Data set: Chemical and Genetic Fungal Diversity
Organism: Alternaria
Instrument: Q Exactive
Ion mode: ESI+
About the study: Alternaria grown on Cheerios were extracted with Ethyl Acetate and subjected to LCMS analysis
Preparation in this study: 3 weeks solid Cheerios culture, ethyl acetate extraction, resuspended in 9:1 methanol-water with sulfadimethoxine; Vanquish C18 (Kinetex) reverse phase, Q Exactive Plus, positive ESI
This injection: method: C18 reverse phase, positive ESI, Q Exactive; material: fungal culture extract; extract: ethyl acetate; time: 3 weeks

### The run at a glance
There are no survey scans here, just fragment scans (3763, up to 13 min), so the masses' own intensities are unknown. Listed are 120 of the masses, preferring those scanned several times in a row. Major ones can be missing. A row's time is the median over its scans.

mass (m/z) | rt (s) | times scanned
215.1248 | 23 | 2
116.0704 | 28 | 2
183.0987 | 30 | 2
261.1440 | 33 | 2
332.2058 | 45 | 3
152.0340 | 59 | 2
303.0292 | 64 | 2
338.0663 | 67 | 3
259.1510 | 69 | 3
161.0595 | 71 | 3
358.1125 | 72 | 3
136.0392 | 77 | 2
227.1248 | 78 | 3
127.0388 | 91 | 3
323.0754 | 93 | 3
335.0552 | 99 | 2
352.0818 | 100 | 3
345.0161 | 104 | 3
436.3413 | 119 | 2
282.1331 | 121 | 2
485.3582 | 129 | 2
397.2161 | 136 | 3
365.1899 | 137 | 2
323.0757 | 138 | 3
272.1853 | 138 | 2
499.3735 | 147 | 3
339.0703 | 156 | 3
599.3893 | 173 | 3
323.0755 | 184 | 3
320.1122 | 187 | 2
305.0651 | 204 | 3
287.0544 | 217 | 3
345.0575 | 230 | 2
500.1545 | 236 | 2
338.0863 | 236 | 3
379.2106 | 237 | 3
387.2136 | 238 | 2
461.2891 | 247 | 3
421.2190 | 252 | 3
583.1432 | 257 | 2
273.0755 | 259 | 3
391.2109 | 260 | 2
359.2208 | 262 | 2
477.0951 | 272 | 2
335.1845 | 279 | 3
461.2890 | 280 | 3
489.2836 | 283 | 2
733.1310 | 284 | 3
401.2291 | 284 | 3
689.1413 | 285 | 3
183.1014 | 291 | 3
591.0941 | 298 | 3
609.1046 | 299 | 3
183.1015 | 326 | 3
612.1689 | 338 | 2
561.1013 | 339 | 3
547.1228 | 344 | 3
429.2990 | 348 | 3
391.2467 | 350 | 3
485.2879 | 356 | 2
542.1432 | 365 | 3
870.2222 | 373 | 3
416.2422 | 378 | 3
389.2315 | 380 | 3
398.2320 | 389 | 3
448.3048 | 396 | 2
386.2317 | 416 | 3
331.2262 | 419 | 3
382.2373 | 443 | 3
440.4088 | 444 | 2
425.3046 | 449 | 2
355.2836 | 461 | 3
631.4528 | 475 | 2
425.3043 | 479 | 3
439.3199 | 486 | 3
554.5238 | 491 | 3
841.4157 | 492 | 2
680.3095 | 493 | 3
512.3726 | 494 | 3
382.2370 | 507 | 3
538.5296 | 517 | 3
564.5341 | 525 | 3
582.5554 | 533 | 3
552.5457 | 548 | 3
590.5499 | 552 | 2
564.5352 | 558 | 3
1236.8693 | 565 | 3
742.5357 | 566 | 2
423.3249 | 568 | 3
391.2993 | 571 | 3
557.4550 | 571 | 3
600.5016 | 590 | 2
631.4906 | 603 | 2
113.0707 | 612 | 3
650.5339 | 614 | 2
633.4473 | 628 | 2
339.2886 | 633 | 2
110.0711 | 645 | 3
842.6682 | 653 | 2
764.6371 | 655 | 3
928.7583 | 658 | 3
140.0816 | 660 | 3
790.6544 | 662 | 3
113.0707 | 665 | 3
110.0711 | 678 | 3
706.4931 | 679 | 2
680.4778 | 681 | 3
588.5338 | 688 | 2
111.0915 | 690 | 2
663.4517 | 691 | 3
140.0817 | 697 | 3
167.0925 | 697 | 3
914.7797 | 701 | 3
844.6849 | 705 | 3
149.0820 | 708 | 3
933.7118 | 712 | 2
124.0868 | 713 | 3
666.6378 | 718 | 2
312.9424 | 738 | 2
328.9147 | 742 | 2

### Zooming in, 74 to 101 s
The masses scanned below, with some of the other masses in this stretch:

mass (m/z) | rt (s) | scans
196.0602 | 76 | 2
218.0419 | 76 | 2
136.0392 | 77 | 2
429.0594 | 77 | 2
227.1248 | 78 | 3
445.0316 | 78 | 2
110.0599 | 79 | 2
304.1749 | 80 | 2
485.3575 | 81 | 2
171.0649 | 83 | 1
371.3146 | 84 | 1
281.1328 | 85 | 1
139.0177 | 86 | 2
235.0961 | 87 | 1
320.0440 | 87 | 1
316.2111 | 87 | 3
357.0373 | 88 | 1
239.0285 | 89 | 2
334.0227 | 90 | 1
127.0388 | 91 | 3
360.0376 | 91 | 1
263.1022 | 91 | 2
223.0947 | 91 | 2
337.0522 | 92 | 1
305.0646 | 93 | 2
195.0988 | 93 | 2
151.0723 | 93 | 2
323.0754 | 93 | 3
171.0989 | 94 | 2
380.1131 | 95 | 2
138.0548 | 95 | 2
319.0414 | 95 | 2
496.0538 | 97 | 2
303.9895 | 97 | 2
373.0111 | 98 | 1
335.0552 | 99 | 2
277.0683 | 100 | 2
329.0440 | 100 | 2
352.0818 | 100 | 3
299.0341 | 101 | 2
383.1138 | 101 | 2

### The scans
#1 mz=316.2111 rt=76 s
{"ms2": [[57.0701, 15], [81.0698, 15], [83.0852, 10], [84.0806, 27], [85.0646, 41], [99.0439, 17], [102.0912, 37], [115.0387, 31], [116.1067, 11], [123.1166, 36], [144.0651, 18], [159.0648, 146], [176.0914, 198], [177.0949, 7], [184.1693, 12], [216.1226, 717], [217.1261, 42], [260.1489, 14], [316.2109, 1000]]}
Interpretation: Tentatively COC(=O)CCC(=O)OCCN1C(C)(C)CC(O)CC1(C)C (C16H29NO5, [M+H]+).
Possible structures for C16H29NO5 [M+H]+ (probability):
  COC(=O)CCC(=O)OCCN1C(C)(C)CC(O)CC1(C)C, p=66%
  C=C(CC(=O)OC)OOCCN1C(C)(C)CC(O)CC1(C)C, p=6%
  COC(=O)CCC(=O)OCCN1C(C)(C)CCC(O)C1(C)C, p=3%
  other, p=25%
Fragment ions:
  85.0646 = C5H9O+
  102.0912 = C5H12NO+
  115.0387 = C5H7O3+
  123.1166 = C9H15+
  159.0648 = C7H11O4+
  176.0914 = C7H14NO4+
  216.1226 = C10H18NO4+
  316.2109 = C16H30NO5+ precursor

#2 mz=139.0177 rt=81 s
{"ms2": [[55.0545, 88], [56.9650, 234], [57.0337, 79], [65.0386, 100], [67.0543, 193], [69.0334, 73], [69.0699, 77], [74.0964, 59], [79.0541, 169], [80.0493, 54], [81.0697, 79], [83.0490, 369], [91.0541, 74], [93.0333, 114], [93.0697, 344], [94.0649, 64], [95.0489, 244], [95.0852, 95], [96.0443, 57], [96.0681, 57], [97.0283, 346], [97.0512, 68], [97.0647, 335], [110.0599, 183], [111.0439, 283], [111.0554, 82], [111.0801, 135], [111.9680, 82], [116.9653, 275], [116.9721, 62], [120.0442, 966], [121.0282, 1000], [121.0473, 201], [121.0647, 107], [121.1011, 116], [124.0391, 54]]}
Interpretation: By mass alone: 65.0386 C5H5+, 57.0337 C3H5O+, 55.0545 C4H7+.

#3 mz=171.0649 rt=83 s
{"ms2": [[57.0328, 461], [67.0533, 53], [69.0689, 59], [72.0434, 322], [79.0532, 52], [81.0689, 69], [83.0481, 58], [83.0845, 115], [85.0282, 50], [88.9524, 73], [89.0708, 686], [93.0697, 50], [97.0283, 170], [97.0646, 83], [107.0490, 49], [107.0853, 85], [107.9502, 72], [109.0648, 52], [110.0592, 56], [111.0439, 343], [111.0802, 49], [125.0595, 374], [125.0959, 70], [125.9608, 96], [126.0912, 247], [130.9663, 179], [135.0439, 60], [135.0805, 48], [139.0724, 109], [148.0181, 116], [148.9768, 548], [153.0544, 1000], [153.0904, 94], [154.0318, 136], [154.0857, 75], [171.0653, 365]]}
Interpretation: Ion C8H11O4+, likely [M+H]+ of C8H10O4; structure open.
Fragment ions:
  57.0328 = C3H5O+
  67.0533 = C5H7+
  69.0689 = C5H9+
  79.0532 = C6H7+ loss of C2H4O4
  81.0689 = C6H9+ loss of C2H2O4
  83.0481 = C5H7O+ loss of C3H4O3
  83.0845 = C6H11+ loss of C2O4
  85.0282 = C4H5O2+ loss of C4H6O2
  93.0697 = C7H9+ loss of CH2O4
  97.0283 = C5H5O2+ loss of C3H6O2
  97.0646 = C6H9O+ loss of C2H2O3
  107.0490 = C7H7O+ loss of CH2O2 + H2O
  109.0648 = C7H9O+ loss of CH2O3
  111.0439 = C6H7O2+ loss of C2H4O2
  125.0595 = C7H9O2+ loss of CH2O2
  135.0439 = C8H7O2+ loss of 2 H2O
  153.0544 = C8H9O3+ loss of H2O
  171.0653 = C8H11O4+ precursor

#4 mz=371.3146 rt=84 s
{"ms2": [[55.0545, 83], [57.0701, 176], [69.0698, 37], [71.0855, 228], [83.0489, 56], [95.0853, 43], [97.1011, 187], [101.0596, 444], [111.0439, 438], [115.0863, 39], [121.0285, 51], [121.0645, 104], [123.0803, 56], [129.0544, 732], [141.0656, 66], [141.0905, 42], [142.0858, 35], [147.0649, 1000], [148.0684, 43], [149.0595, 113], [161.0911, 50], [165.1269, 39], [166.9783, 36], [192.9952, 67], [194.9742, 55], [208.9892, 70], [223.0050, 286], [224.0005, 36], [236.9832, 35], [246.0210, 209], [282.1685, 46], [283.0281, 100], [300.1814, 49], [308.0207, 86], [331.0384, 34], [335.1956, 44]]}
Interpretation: [M+H]+ of C22H42O4, probably Di(2-ethylhexyl) adipate, CCCCC(CC)COC(=O)CCCCC(=O)OCC(CC)CCCC. Class: Fatty Acyls.
Possible structures for C22H42O4 [M+H]+ (probability):
  Di(2-ethylhexyl) adipate, CCCCC(CC)COC(=O)CCCCC(=O)OCC(CC)CCCC, p=84%
  other, p=16%
Fragment ions:
  55.0545 = C4H7+
  57.0701 = C4H9+ from *CCCC
  71.0855 = C5H11+
  83.0489 = C5H7O+
  95.0853 = C7H11+
  97.1011 = C7H13+
  101.0596 = C5H9O2+
  111.0439 = C6H7O2+
  121.0645 = C8H9O+
  123.0803 = C8H11O+
  129.0544 = C6H9O3+
  141.0905 = C8H13O2+
  147.0649 = C6H11O4+

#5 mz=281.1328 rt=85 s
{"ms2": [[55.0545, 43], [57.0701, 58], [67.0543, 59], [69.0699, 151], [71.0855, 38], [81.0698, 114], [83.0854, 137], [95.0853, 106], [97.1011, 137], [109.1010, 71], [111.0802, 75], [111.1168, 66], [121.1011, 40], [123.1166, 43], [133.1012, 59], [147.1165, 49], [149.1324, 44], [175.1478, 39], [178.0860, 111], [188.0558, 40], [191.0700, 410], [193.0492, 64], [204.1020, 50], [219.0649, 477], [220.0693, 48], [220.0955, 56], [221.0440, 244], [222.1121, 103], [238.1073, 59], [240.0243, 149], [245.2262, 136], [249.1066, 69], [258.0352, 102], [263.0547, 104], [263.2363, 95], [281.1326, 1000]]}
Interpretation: Best ion formula, uncertain: C9H18N6NaO3+. This ion alone may not settle the call.

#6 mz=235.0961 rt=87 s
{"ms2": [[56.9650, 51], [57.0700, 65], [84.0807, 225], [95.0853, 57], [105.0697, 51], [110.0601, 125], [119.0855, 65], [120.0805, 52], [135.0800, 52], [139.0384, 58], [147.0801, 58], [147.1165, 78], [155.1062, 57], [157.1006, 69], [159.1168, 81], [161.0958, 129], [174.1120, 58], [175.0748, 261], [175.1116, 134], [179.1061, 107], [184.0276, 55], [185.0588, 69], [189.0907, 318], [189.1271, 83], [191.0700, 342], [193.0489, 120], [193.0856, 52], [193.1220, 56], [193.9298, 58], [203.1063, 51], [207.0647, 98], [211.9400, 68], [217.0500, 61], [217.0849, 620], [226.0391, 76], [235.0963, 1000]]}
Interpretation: Losses from the precursor: H2O to 217.0849, CH2O2 to 189.0907, C2H4O2 to 175.0748, C2H2O3 to 161.0958. By mass alone: 174.1120 C8H16NO3+, 159.1168 C12H15+, 157.1006 C12H13+, 155.1062 C9H15O2+, 147.1165 C11H15+, 139.0384 C7H7O3+, 135.0800 C9H11O+, 119.0855 C9H11+, 110.0601 C6H8NO+, 105.0697 C8H9+, 95.0853 C7H11+, 84.0807 C5H10N+, 57.0700 C4H9+. Commonly read as 84.0807 (lysine or pipecolate immonium), though other structures fit.

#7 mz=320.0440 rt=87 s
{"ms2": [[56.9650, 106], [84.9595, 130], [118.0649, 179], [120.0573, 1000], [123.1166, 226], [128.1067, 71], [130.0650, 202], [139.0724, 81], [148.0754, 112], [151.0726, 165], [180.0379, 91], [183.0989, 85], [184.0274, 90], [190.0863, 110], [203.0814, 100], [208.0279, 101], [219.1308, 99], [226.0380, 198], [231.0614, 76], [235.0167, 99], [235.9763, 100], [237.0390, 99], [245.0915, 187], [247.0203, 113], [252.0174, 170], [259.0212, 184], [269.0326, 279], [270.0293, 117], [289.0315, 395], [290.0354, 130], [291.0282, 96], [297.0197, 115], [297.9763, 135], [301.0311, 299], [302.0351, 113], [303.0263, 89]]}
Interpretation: By mass alone: 130.0650 C9H8N+, 118.0649 C8H8N+. Commonly read as 130.0650 (indole methylene), though other structures fit.

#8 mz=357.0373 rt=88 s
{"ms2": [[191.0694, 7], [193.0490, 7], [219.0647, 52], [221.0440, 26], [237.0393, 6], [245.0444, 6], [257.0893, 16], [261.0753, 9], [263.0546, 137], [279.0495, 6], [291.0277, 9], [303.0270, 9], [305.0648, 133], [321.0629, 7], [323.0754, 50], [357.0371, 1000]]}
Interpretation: Tentatively CC(=O)Nc1ccc(C(O)C(CO)NC(=O)C(Cl)Cl)cc1 (C13H16Cl2N2O4, [M+Na]+). Class: Benzene and substituted derivatives. This ion alone may not settle the call.
Fragment ions:
  191.0694 = C11H11O3+
  193.0490 = C10H9O4+
  221.0440 = C9H11ClN2NaO+
  237.0393 = C9H11ClN2NaO2+
  257.0893 = C12H14N2NaO3+ loss of CH2Cl2O
  261.0753 = C12H15ClN2NaO+ loss of CHClO3
  263.0546 = C11H13ClN2NaO2+ loss of C2H3ClO2
  279.0495 = C11H13ClN2NaO3+ loss of C2H3ClO
  291.0277 = C9H14Cl2N2NaO3+ loss of C4H2O
  303.0270 = C10H14Cl2N2NaO3+ loss of C3H2O
  357.0371 = C13H16Cl2N2NaO4+ precursor

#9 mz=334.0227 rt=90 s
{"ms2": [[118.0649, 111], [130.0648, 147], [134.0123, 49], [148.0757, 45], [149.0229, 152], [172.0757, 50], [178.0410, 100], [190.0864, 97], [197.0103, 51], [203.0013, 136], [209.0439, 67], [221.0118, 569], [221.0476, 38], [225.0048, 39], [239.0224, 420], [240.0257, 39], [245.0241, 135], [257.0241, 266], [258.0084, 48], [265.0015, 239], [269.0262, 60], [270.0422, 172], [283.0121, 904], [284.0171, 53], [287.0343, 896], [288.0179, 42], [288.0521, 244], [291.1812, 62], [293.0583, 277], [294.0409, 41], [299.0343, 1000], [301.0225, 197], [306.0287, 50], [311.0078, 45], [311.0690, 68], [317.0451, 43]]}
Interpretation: By mass alone: 130.0648 C9H8N+, 118.0649 C8H8N+.

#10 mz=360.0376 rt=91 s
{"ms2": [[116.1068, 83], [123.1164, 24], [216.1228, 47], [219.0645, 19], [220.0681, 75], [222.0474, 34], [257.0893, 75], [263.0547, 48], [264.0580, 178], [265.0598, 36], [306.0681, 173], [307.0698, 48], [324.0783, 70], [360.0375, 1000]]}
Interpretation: By mass alone: 123.1164 C9H15+, 116.1068 C6H14NO+.

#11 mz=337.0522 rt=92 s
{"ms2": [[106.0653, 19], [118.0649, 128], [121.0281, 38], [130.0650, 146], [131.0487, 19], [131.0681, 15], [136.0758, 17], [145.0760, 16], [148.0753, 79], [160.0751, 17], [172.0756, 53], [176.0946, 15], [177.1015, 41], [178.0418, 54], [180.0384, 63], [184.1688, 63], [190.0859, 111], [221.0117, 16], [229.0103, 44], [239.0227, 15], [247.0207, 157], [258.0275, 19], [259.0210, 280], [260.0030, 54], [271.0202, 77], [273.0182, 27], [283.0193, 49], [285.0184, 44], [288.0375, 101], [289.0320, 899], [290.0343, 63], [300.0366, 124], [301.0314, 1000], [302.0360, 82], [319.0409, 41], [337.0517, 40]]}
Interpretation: Best ion formula, uncertain: C13H17Cl2N2O4+. What was isolated is the M+2 isotope of that ion.

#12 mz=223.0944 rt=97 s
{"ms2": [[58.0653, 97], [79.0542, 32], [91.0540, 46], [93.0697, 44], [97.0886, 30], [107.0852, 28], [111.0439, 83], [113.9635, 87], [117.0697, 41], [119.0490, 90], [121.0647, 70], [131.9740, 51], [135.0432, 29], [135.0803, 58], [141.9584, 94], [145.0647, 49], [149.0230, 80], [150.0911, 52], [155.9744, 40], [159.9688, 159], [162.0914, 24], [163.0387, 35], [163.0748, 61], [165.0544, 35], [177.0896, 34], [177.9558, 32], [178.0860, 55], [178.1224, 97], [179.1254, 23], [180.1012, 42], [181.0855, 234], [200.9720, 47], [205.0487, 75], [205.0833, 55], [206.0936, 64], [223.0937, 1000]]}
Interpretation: Best ion formula, uncertain: C10H16NaO4+. This ion alone may not settle the call.

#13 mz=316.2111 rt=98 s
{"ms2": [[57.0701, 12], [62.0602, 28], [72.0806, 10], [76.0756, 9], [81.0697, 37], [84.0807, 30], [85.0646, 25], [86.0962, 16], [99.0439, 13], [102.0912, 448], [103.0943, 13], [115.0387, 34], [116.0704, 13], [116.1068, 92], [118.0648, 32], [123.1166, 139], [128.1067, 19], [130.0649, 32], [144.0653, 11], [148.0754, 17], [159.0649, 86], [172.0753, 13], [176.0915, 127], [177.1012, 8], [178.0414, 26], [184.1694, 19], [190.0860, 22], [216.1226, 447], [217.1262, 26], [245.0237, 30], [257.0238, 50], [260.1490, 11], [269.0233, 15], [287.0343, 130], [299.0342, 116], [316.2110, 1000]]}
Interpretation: Tentatively COC(=O)CCC(=O)OCCN1C(C)(C)CC(O)CC1(C)C or a related isomer (C16H29NO5, [M+H]+).
Possible structures for C16H29NO5 [M+H]+ (probability):
  COC(=O)CCC(=O)OCCN1C(C)(C)CC(O)CC1(C)C, p=12%
  C=C(CC(=O)OC)OOCCN1C(C)(C)CC(O)CC1(C)C, p=3%
  other, p=85%
Fragment ions:
  62.0602 = C2H8NO+
  81.0697 = C6H9+
  84.0807 = C5H10N+
  85.0646 = C5H9O+
  102.0912 = C5H12NO+
  115.0387 = C5H7O3+
  116.1068 = C6H14NO+
  118.0648 = C8H8N+
  123.1166 = C9H15+
  128.1067 = C7H14NO+
  130.0649 = C9H8N+
  159.0649 = C7H11O4+
  176.0915 = C7H14NO4+
  184.1694 = C11H22NO+
  216.1226 = C10H18NO4+
  316.2110 = C16H30NO5+ precursor

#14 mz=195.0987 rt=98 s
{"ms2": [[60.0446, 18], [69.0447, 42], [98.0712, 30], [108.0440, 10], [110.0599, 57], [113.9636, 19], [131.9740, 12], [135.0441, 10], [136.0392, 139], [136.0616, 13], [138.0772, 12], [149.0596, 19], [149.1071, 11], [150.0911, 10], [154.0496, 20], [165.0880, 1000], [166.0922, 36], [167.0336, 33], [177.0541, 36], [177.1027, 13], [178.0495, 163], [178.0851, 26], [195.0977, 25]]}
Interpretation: Losses from the precursor: CH2O to 165.0880.

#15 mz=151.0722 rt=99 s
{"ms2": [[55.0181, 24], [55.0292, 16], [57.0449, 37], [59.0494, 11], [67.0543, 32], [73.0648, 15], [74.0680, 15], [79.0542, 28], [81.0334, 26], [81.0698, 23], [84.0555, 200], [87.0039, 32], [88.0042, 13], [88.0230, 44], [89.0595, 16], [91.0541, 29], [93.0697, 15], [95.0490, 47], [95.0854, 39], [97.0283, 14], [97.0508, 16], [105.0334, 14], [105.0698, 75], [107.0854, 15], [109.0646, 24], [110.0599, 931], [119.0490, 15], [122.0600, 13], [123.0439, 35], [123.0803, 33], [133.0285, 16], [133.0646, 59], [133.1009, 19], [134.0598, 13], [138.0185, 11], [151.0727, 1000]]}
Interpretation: By mass alone: 110.0599 C6H8NO+, 95.0490 C6H7O+, 84.0555 C3H6N3+.

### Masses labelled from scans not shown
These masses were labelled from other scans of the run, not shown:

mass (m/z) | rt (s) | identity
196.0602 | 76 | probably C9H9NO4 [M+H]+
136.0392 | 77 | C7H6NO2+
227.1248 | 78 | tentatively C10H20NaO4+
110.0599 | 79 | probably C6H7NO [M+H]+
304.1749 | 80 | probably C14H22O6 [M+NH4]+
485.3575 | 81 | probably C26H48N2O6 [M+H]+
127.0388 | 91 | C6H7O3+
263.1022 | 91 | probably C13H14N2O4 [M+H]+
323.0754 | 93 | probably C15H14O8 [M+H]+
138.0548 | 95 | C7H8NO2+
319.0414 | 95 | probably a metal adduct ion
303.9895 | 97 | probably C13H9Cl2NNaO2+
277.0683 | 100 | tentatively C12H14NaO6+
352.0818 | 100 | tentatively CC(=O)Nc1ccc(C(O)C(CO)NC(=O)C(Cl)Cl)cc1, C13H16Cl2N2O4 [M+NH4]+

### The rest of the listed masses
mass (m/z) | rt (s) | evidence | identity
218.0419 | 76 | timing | probably [M+Na]+ of the molecule that gives 196.0602 (C9H9NO4)
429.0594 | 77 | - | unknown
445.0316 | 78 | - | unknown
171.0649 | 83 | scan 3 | probably C8H10O4 [M+H]+
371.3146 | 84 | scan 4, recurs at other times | likely Di(2-ethylhexyl) adipate, C22H42O4 [M+H]+, usually a lab contaminant (perhaps background, or a peak's tail)
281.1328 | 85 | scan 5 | tentatively C9H18N6NaO3+
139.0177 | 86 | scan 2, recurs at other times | unknown (perhaps background, or a peak's tail)
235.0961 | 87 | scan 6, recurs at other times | unknown (perhaps background, or a peak's tail)
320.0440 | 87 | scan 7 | unknown
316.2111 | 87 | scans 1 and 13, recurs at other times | tentatively COC(=O)CCC(=O)OCCN1C(C)(C)CC(O)CC1(C)C, C16H29NO5 [M+H]+, usually a lab contaminant (perhaps background, or a peak's tail)
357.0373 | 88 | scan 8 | tentatively CC(=O)Nc1ccc(C(O)C(CO)NC(=O)C(Cl)Cl)cc1, C13H16Cl2N2O4 [M+Na]+
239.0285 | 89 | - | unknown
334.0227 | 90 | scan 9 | unknown
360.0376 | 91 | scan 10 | unknown
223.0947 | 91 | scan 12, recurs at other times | tentatively C10H16NaO4+ (perhaps background, or a peak's tail)
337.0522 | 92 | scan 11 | perhaps an isotope peak of C13H17Cl2N2O4+
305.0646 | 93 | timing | probably [M+H-H2O]+ of the molecule that gives 323.0754 (C15H14O8)
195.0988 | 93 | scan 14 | unknown
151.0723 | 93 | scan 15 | unknown
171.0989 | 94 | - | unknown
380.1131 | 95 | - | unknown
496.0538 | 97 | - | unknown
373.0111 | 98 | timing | probably [M+K]+ of the molecule that gives 352.0818 (tentatively CC(=O)Nc1ccc(C(O)C(CO)NC(=O)C(Cl)Cl)cc1)
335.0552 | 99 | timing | probably [M+H]+ of the molecule that gives 352.0818 (tentatively CC(=O)Nc1ccc(C(O)C(CO)NC(=O)C(Cl)Cl)cc1)
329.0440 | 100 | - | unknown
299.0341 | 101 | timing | probably [M+H-2H2O]+ of the molecule that gives 352.0818 (tentatively CC(=O)Nc1ccc(C(O)C(CO)NC(=O)C(Cl)Cl)cc1)
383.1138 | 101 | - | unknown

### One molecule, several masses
- At 76 s, 2 masses probably come from one molecule, C9H9NO4: 196.0602 [M+H]+ and 218.0419 [M+Na]+.
- At 93 s, 2 masses probably come from one molecule, C15H14O8: 323.0754 [M+H]+ and 305.0646 [M+H-H2O]+.
- At 100 s, 4 masses probably come from one molecule, tentatively CC(=O)Nc1ccc(C(O)C(CO)NC(=O)C(Cl)Cl)cc1 (C13H16Cl2N2O4): 352.0818 [M+NH4]+, 335.0552 [M+H]+, 373.0111 [M+K]+ and 299.0341 [M+H-2H2O]+.